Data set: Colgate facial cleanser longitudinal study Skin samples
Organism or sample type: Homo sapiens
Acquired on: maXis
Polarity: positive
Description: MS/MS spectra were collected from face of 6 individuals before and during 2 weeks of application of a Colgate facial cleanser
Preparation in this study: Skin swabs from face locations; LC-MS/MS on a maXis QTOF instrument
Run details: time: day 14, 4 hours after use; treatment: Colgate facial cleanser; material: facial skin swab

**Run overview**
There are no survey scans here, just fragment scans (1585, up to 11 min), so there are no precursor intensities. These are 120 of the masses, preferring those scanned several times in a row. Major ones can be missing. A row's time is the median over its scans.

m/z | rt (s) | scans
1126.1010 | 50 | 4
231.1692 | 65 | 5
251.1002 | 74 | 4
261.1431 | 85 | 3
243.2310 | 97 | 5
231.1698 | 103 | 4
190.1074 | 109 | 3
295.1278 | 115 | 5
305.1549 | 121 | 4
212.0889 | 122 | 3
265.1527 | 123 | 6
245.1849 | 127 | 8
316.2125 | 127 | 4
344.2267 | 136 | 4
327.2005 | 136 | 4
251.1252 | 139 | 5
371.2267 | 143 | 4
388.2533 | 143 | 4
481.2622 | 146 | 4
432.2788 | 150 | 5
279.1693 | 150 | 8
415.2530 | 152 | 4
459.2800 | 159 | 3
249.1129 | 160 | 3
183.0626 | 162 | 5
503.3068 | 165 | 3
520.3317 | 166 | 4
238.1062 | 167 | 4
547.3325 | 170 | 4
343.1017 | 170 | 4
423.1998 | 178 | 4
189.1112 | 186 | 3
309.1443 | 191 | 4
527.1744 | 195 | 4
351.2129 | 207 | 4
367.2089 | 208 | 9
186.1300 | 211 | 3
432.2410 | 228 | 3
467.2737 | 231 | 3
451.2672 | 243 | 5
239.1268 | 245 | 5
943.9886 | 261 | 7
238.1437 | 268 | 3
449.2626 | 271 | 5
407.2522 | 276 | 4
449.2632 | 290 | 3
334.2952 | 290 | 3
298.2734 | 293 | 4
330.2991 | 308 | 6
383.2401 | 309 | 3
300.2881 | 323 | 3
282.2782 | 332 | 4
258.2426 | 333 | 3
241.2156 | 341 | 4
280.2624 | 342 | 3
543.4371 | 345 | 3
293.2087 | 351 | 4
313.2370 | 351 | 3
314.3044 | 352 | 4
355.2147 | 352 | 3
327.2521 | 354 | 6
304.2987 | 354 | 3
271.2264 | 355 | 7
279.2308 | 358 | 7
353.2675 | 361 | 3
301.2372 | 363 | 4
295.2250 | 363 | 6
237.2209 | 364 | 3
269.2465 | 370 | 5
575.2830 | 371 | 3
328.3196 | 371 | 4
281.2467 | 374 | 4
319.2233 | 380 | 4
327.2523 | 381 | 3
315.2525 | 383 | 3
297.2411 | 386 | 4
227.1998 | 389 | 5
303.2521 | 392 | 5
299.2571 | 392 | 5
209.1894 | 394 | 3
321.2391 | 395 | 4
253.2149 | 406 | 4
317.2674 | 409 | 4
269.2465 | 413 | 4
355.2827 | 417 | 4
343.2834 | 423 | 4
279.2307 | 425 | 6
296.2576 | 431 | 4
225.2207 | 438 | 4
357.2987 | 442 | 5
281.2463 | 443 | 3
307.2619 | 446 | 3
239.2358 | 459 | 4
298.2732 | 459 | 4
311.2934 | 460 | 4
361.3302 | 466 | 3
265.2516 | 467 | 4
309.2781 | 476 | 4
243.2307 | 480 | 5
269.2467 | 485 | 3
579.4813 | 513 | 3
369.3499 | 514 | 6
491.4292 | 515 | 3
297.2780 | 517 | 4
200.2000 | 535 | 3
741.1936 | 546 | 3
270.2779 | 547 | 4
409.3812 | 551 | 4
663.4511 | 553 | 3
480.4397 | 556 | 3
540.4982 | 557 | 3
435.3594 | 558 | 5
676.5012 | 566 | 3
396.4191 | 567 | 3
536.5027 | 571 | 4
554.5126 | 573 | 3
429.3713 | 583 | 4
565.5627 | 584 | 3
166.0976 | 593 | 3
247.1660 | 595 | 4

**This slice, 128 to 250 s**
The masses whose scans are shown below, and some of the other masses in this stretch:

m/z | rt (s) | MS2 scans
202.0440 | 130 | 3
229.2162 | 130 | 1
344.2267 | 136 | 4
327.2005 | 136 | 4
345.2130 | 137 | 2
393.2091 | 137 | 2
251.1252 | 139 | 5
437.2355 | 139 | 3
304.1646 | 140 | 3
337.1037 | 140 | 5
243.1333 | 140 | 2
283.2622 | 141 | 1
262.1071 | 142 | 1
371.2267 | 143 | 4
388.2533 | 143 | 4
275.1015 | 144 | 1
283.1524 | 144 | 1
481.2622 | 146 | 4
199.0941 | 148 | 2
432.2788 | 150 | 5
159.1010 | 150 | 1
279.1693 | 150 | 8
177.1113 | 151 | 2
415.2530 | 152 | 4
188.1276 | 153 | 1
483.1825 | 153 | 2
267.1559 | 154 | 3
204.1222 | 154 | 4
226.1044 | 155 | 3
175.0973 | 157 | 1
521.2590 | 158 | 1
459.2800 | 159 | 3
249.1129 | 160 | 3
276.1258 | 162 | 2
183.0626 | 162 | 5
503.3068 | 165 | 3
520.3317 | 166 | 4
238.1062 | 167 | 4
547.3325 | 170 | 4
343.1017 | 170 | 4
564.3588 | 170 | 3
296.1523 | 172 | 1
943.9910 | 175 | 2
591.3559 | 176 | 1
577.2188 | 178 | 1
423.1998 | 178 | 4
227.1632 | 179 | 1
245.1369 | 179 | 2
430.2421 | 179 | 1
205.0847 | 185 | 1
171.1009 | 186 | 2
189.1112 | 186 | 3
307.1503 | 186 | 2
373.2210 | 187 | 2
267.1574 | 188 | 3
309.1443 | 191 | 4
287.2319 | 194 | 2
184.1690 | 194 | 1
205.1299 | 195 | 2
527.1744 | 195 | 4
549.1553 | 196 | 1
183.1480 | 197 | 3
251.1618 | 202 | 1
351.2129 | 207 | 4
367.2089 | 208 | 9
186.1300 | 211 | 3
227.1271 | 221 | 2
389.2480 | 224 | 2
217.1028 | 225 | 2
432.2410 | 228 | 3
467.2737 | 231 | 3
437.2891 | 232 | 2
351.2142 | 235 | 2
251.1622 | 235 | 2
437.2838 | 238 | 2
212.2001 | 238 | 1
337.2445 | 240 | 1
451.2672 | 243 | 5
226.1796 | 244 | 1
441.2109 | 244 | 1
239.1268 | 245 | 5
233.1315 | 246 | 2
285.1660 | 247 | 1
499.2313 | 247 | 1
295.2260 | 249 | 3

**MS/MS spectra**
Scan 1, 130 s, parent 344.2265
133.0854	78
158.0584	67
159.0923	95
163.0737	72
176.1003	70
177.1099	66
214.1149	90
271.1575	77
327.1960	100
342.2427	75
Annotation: Tentative composition C14H34NO8+. A better scan would help confirm this. Some main peaks are unassigned, so the spectrum may be mixed.

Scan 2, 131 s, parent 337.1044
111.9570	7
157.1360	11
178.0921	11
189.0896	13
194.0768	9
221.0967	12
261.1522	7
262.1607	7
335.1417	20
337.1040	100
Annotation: Tentative composition C18H18NaO5+. Another ion of the same compound would help confirm this.

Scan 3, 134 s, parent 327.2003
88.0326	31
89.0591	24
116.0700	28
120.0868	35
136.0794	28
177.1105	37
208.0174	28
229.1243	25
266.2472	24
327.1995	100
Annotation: [M+H]+ of C14H30O8; best candidate, uncertain: heptaethylene glycol, OCCOCCOCCOCCOCCOCCOCCO. Some main peaks are unassigned, so the spectrum may be mixed.

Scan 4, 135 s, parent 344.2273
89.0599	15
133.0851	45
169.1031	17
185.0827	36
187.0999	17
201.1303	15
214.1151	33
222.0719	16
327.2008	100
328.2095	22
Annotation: Elutes with scan 3, and together they fit one molecule, C14H30O8, as [M+H]+ there and [M+NH4]+ here. So this ion is probably C14H34NO8+.

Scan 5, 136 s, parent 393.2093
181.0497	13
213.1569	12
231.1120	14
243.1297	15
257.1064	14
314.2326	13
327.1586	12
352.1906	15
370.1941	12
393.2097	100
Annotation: The ion is C16H34NaO9+. Another ion of the same compound would help confirm this.

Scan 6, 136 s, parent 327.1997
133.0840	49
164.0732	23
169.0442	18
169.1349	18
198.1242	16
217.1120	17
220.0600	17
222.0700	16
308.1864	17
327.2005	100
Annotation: [M+H]+ of C14H30O8; best candidate, uncertain: heptaethylene glycol, OCCOCCOCCOCCOCCOCCOCCO.

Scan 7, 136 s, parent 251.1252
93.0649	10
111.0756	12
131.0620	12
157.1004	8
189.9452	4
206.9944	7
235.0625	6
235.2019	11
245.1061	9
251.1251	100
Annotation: Tentative composition C12H20NaO4+. A better scan would help confirm this.

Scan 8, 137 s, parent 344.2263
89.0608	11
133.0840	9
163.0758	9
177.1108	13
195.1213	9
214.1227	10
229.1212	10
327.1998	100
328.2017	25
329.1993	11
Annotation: Elutes with scan 3, and together they fit one molecule, C14H30O8, as [M+H]+ there and [M+NH4]+ here. [M+NH4]+ of C14H30O8; best candidate, uncertain: heptaethylene glycol, OCCOCCOCCOCCOCCOCCOCCO. A better scan would help confirm this. Confidence 0.57.
Chance of each structure for C14H30O8 [M+NH4]+:
0.57 heptaethylene glycol, OCCOCCOCCOCCOCCOCCOCCO
0.43 none of these
Peaks:
133.0840 C6H13O3+
163.0758 C10H11O2+
177.1108 C8H17O4+
195.1213 C8H19O5+ (loss of C6H15NO3)
327.1998 C14H31O8+ (loss of NH3)

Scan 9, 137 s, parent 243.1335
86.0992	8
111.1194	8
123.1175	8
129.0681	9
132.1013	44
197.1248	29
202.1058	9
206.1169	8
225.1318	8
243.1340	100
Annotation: Ion C11H19N2O4+, likely [M+H]+ of C11H18N2O4; structure open.

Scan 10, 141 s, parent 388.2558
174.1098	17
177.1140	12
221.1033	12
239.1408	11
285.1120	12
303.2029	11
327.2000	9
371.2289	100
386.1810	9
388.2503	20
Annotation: Likely Octaethylene glycol, OCCOCCOCCOCCOCCOCCOCCOCCO (C16H34O9, [M+NH4]+). A better scan would help confirm this. Confidence 0.82.
Chance of each structure for C16H34O9 [M+NH4]+:
0.82 Octaethylene glycol, OCCOCCOCCOCCOCCOCCOCCOCCO
0.18 none of these
Peaks:
327.2000 C14H31O8+ (piece *OCCOCCOCCOCCOCCOCCOCCO)
371.2289 C16H35O9+ (loss of NH3)
388.2503 precursor

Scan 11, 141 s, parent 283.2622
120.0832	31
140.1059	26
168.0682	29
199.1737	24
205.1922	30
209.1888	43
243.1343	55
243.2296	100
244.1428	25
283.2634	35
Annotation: Tentative composition C18H35O2+. Some main peaks are unassigned, so the spectrum may be mixed.

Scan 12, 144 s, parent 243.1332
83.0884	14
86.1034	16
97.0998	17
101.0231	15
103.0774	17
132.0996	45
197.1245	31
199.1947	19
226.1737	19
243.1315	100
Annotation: Ion C11H19N2O4+, likely [M+H]+ of C11H18N2O4; structure open.

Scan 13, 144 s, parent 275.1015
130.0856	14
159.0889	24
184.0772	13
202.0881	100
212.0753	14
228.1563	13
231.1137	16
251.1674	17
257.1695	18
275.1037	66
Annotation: Tentative composition C14H15N2O4+. A better scan would help confirm this.

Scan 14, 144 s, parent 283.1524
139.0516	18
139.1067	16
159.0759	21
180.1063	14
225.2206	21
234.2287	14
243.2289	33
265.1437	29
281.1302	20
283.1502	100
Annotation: Tentative composition C15H23O5+. A better scan would help confirm this. Some main peaks are unassigned, so the spectrum may be mixed.

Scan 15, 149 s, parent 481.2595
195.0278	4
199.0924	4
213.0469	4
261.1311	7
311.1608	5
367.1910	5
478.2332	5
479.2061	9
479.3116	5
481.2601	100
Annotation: Tentative composition C20H42NaO11+. Another ion of the same compound would help confirm this.

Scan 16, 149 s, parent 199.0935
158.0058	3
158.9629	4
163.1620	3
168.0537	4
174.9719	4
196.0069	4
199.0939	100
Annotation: The ion is C8H16NaO4+. Another ion of the same compound would help confirm this.

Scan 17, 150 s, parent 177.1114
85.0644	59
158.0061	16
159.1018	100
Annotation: The ion is C8H17O4+. May be an in-source fragment. Confidence 1.00.
Peaks:
85.0644 C5H9O+ (loss of C3H8O3)
159.1018 C8H15O3+ (loss of H2O)

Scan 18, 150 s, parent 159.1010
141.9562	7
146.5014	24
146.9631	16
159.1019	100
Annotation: Tentative composition C8H15O3+. A better scan would help confirm this.

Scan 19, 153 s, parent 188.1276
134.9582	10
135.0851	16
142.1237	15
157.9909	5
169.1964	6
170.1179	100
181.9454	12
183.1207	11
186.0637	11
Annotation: Ion C9H18NO3+, likely [M+H]+ of C9H17NO3; structure open. Confidence 0.95.
Chance of each structure for C9H17NO3 [M+H]+:
0.27 8-amino-7-oxononanoic acid, CC(N)C(=O)CCCCCC(=O)O
0.06 9-amino-8-oxononanoic acid, NCC(=O)CCCCCCC(=O)O
0.05 Hyacinthacine A4, CC1CCC2C(O)C(O)C(CO)N12
0.62 none of these
Peaks:
170.1179 C9H16NO2+ (loss of H2O)

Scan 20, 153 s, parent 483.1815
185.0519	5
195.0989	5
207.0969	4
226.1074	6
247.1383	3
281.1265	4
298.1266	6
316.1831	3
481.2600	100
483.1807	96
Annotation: The ion is C21H32NaO11+. Another ion of the same compound would help confirm this.

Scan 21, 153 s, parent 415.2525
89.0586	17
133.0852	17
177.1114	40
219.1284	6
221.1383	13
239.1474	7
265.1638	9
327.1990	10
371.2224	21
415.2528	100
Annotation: Likely Nonaethylene glycol, OCCOCCOCCOCCOCCOCCOCCOCCOCCO (C18H38O10, [M+H]+). Confidence 0.79. Likely class: Organooxygen compounds.
Chance of each structure for C18H38O10 [M+H]+:
0.79 Nonaethylene glycol, OCCOCCOCCOCCOCCOCCOCCOCCOCCO
0.08 OCCOCCOCCOCC(COCCO)COCCOCCOCCO
0.04 OCCOCCOCCOCCOCCOCC(O)CCC(CO)(CO)CO
0.09 none of these
Peaks:
89.0586 C4H9O2+ (piece *CCOCCO)
133.0852 C6H13O3+ (piece *CCOCCOCCO)
177.1114 C8H17O4+ (piece *CCOCCOCCOCCO)
221.1383 C10H21O5+ (piece *CCOCCOCCOCCOCCO)
239.1474 C10H23O6+ (piece *OCCOCCOCCOCCOCCO)
265.1638 C12H25O6+ (piece *CCOCCOCCOCCOCCOCCO)
327.1990 C14H31O8+ (piece *OCCOCCOCCOCCOCCOCCOCCO)
415.2528 precursor

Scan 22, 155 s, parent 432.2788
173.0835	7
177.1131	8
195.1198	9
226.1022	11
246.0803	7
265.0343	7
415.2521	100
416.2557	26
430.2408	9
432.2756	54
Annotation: Comes out with scan 21, and together they fit one molecule, C18H38O10, as [M+H]+ there and [M+NH4]+ here. Likely Nonaethylene glycol, OCCOCCOCCOCCOCCOCCOCCOCCOCCO (C18H38O10, [M+NH4]+). A better scan would help confirm this. Confidence 0.81.
Chance of each structure for C18H38O10 [M+NH4]+:
0.81 Nonaethylene glycol, OCCOCCOCCOCCOCCOCCOCCOCCOCCO
0.19 none of these
Peaks:
246.0803 C6H16NO9+ (loss of C12H26O)
415.2521 C18H39O10+ (loss of NH3)
432.2756 precursor

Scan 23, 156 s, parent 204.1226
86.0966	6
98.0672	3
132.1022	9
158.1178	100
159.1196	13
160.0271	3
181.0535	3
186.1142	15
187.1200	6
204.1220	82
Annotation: The ion is C9H18NO4+. Confidence 0.98. Likely class: Carboxylic acids and derivatives. A better scan would help confirm this.
Peaks:
86.0966 C5H12N+ (loss of C4H6O4)
132.1022 C6H14NO2+ (loss of C3H4O2)
158.1178 C8H16NO2+ (loss of CH2O2)
204.1220 precursor

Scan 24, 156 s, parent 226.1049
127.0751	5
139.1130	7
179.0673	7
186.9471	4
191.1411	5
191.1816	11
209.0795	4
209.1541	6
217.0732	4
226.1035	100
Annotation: Tentative composition C9H17NNaO4+. Another ion of the same compound would help confirm this.

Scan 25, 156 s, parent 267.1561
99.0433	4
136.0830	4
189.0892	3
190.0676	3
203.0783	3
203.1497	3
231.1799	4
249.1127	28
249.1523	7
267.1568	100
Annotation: Tentative composition C15H23O4+. A better scan would help confirm this.

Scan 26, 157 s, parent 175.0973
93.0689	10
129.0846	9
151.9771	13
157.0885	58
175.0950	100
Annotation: The ion is C8H15O4+. A better scan would help confirm this.

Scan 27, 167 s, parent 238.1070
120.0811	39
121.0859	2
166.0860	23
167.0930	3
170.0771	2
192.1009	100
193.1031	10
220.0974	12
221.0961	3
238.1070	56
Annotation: The ion is C12H16NO4+. Confidence 1.00. Likely class: Carboxylic acids and derivatives.
Peaks:
120.0811 C8H10N+ (loss of C4H6O4)
166.0860 C9H12NO2+ (loss of C3H4O2)
192.1009 C11H14NO2+ (loss of CH2O2)
220.0974 C12H14NO3+ (loss of H2O)
238.1070 precursor

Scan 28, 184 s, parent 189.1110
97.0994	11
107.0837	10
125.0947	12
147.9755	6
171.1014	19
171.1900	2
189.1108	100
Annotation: The ion is C9H17O4+. Confidence 1.00.
Peaks:
97.0994 C7H13+ (loss of C2H4O4)
125.0947 C8H13O+ (loss of CH2O2 + H2O)
171.1014 C9H15O3+ (loss of H2O)
189.1108 precursor

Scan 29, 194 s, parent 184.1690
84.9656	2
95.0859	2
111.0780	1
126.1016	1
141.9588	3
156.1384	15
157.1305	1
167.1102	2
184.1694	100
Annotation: Ion C11H22NO+, likely [M+H]+ of C11H21NO; structure open. Confidence 0.93.
Peaks:
95.0859 C7H11+ (loss of C4H11NO)
156.1384 C9H18NO+ (loss of C2H4)
184.1694 precursor

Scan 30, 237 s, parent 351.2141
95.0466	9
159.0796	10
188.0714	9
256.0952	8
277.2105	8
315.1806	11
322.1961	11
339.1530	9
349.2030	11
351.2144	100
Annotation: The ion is C20H31O5+. A better scan would help confirm this.

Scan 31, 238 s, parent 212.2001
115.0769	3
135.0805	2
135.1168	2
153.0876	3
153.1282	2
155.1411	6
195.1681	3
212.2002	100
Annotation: Tentative composition C13H26NO+.

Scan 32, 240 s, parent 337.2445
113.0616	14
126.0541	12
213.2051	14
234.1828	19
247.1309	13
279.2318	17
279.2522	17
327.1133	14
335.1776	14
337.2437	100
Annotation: Tentative composition C17H34N2NaO3+. A better scan would help confirm this.

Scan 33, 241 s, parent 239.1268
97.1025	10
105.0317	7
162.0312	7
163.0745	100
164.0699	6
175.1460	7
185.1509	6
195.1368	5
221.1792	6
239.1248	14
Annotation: Ion C13H19O4+, likely [M+H]+ of C13H18O4; structure open. Confidence 0.88. Likely class: Benzene and substituted derivatives.
Chance of each structure for C13H18O4 [M+H]+:
0.09 1-(2-hydroxypropoxy)propan-2-yl benzoate, CC(O)COCC(C)OC(=O)c1ccccc1
0.04 3-(3-hydroxypropoxy)propyl benzoate, O=C(OCCCOCCCO)c1ccccc1
0.87 none of these
Peaks:
105.0317 C7H5O+ (loss of C6H14O3)
163.0745 C10H11O2+ (loss of C3H8O2)
195.1368 C12H19O2+ (loss of CO2)
239.1248 precursor

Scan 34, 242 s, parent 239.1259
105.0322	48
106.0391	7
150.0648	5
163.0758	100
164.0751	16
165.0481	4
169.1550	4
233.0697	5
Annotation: Ion C13H19O4+, likely [M+H]+ of C13H18O4; structure open. Confidence 0.99. Likely class: Benzene and substituted derivatives.
Peaks:
105.0322 C7H5O+ (loss of C6H14O3)
163.0758 C10H11O2+ (loss of C3H8O2)

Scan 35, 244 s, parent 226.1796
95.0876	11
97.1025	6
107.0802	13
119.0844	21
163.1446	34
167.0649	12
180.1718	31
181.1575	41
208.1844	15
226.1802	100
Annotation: Tentative composition C13H24NO2+.

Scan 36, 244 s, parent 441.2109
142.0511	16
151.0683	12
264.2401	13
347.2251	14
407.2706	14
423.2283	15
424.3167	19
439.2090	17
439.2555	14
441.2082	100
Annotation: Tentative composition C20H34NaO9+. Another ion of the same compound would help confirm this. Some main peaks are unassigned, so the spectrum may be mixed.

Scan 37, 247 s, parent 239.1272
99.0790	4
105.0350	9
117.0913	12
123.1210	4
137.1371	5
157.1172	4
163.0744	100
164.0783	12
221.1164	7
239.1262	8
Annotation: Ion C13H19O4+, likely [M+H]+ of C13H18O4; structure open. Confidence 0.97.
Peaks:
99.0790 C6H11O+ (loss of C7H8O3)
117.0913 C6H13O2+ (loss of C7H6O2)
163.0744 C10H11O2+ (loss of C3H8O2)
221.1164 C13H17O3+ (loss of H2O)
239.1262 precursor

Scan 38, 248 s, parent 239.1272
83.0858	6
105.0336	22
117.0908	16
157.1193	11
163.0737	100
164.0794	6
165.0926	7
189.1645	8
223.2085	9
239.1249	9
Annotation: Ion C13H19O4+, likely [M+H]+ of C13H18O4; structure open. Confidence 0.95.
Peaks:
83.0858 C6H11+ (loss of C7H8O4)
105.0336 C7H5O+ (loss of C6H14O3)
117.0908 C6H13O2+ (loss of C7H6O2)
163.0737 C10H11O2+ (loss of C3H8O2)
239.1249 precursor

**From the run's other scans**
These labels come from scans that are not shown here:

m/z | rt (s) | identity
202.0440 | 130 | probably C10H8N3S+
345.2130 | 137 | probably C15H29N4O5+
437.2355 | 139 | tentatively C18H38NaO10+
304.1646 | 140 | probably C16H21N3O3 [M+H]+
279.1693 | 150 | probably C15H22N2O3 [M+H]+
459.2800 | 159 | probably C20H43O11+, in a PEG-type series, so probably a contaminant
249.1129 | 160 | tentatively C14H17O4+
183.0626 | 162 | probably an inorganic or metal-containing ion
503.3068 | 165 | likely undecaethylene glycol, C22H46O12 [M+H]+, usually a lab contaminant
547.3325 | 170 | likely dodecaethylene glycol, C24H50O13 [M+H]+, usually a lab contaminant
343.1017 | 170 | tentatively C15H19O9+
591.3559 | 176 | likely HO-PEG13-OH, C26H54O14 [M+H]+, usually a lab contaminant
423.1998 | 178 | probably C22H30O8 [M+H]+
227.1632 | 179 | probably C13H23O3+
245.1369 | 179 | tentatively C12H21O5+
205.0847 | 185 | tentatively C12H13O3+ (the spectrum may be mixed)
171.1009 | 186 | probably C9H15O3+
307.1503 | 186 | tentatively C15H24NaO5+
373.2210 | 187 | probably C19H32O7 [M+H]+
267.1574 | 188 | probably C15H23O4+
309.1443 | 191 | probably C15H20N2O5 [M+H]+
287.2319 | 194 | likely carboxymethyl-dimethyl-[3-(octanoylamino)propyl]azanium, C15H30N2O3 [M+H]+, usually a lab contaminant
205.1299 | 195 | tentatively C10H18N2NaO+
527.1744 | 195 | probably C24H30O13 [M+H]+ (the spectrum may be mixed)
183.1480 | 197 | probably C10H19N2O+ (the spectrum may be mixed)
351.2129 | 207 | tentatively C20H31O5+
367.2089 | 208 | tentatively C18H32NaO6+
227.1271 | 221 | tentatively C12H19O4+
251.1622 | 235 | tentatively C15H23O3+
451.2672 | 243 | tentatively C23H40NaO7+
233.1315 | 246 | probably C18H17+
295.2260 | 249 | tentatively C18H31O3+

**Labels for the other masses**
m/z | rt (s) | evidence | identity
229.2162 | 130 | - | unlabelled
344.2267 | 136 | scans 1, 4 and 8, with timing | probably [M+NH4]+ of the molecule that gives 327.2005 (tentatively heptaethylene glycol), usually a lab contaminant
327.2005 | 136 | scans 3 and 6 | tentatively heptaethylene glycol, C14H30O8 [M+H]+ (the spectrum may be mixed), usually a lab contaminant
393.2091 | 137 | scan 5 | probably C16H34NaO9+
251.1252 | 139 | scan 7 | tentatively C12H20NaO4+
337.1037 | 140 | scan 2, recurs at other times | tentatively C18H18NaO5+ (perhaps background, or a peak's tail)
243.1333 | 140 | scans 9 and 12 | probably C11H18N2O4 [M+H]+
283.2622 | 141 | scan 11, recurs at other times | tentatively C18H35O2+ (the spectrum may be mixed) (perhaps background, or a peak's tail)
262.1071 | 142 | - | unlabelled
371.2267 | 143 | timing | probably [M+H]+ of the molecule that gives 388.2533 (likely Octaethylene glycol), usually a lab contaminant
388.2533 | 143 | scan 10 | likely Octaethylene glycol, C16H34O9 [M+NH4]+, usually a lab contaminant
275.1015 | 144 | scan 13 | tentatively C14H15N2O4+
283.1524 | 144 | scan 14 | tentatively C15H23O5+ (the spectrum may be mixed)
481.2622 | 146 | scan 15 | tentatively C20H42NaO11+
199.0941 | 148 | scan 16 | probably C8H16NaO4+
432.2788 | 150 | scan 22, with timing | probably [M+NH4]+ of the molecule that gives 415.2530 (likely Nonaethylene glycol), usually a lab contaminant
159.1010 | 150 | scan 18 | tentatively C8H15O3+
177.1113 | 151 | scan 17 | C8H17O4+
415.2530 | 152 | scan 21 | likely Nonaethylene glycol, C18H38O10 [M+H]+, usually a lab contaminant
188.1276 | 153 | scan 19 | probably C9H17NO3 [M+H]+
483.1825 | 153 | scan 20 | probably C21H32NaO11+
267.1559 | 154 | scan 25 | tentatively C15H23O4+
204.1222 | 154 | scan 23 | probably C9H18NO4+
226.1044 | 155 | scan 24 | tentatively C9H17NNaO4+
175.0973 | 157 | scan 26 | probably C8H15O4+
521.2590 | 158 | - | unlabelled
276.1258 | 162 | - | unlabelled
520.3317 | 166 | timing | probably [M+NH4]+ of the molecule that gives 503.3068 (likely undecaethylene glycol), usually a lab contaminant
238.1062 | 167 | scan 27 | C12H16NO4+
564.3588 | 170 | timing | probably [M+NH4]+ of the molecule that gives 547.3325 (likely dodecaethylene glycol), usually a lab contaminant
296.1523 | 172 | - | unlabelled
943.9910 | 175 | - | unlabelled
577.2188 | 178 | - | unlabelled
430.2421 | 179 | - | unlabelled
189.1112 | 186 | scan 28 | C9H17O4+
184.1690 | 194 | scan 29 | probably C11H21NO [M+H]+
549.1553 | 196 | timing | probably [M+Na]+ of the molecule that gives 527.1744 (C24H30O13)
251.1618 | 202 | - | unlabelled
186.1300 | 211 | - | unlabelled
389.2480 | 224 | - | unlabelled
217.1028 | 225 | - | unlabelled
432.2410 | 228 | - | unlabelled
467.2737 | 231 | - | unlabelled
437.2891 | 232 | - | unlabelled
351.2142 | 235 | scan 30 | probably C20H31O5+
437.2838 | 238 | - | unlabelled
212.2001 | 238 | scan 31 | tentatively C13H26NO+
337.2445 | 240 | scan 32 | tentatively C17H34N2NaO3+
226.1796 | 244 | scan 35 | tentatively C13H24NO2+
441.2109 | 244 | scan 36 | tentatively C20H34NaO9+ (the spectrum may be mixed)
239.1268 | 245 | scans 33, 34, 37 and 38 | probably C13H18O4 [M+H]+
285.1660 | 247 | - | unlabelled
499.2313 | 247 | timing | probably [2M+Na]+ of the molecule that gives 239.1268 (C13H18O4)

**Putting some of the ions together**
- At 136 s, 2 masses probably come from one molecule, tentatively heptaethylene glycol (C14H30O8), usually a lab contaminant: 327.2005 [M+H]+ and 344.2267 [M+NH4]+.
- At 143 s, 2 masses probably come from one molecule, likely Octaethylene glycol (C16H34O9), usually a lab contaminant: 388.2533 [M+NH4]+ and 371.2267 [M+H]+.
- At 152 s, 2 masses probably come from one molecule, likely Nonaethylene glycol (C18H38O10), usually a lab contaminant: 415.2530 [M+H]+ and 432.2788 [M+NH4]+.
- At 165 s, 2 masses probably come from one molecule, likely undecaethylene glycol (C22H46O12), usually a lab contaminant: 503.3068 [M+H]+ and 520.3317 [M+NH4]+.
- At 170 s, 2 masses probably come from one molecule, likely dodecaethylene glycol (C24H50O13), usually a lab contaminant: 547.3325 [M+H]+ and 564.3588 [M+NH4]+.
- At 195 s, 2 masses probably come from one molecule, C24H30O13: 527.1744 [M+H]+ and 549.1553 [M+Na]+.
- At 245 s, 2 masses probably come from one molecule, C13H18O4: 239.1268 [M+H]+ and 499.2313 [2M+Na]+.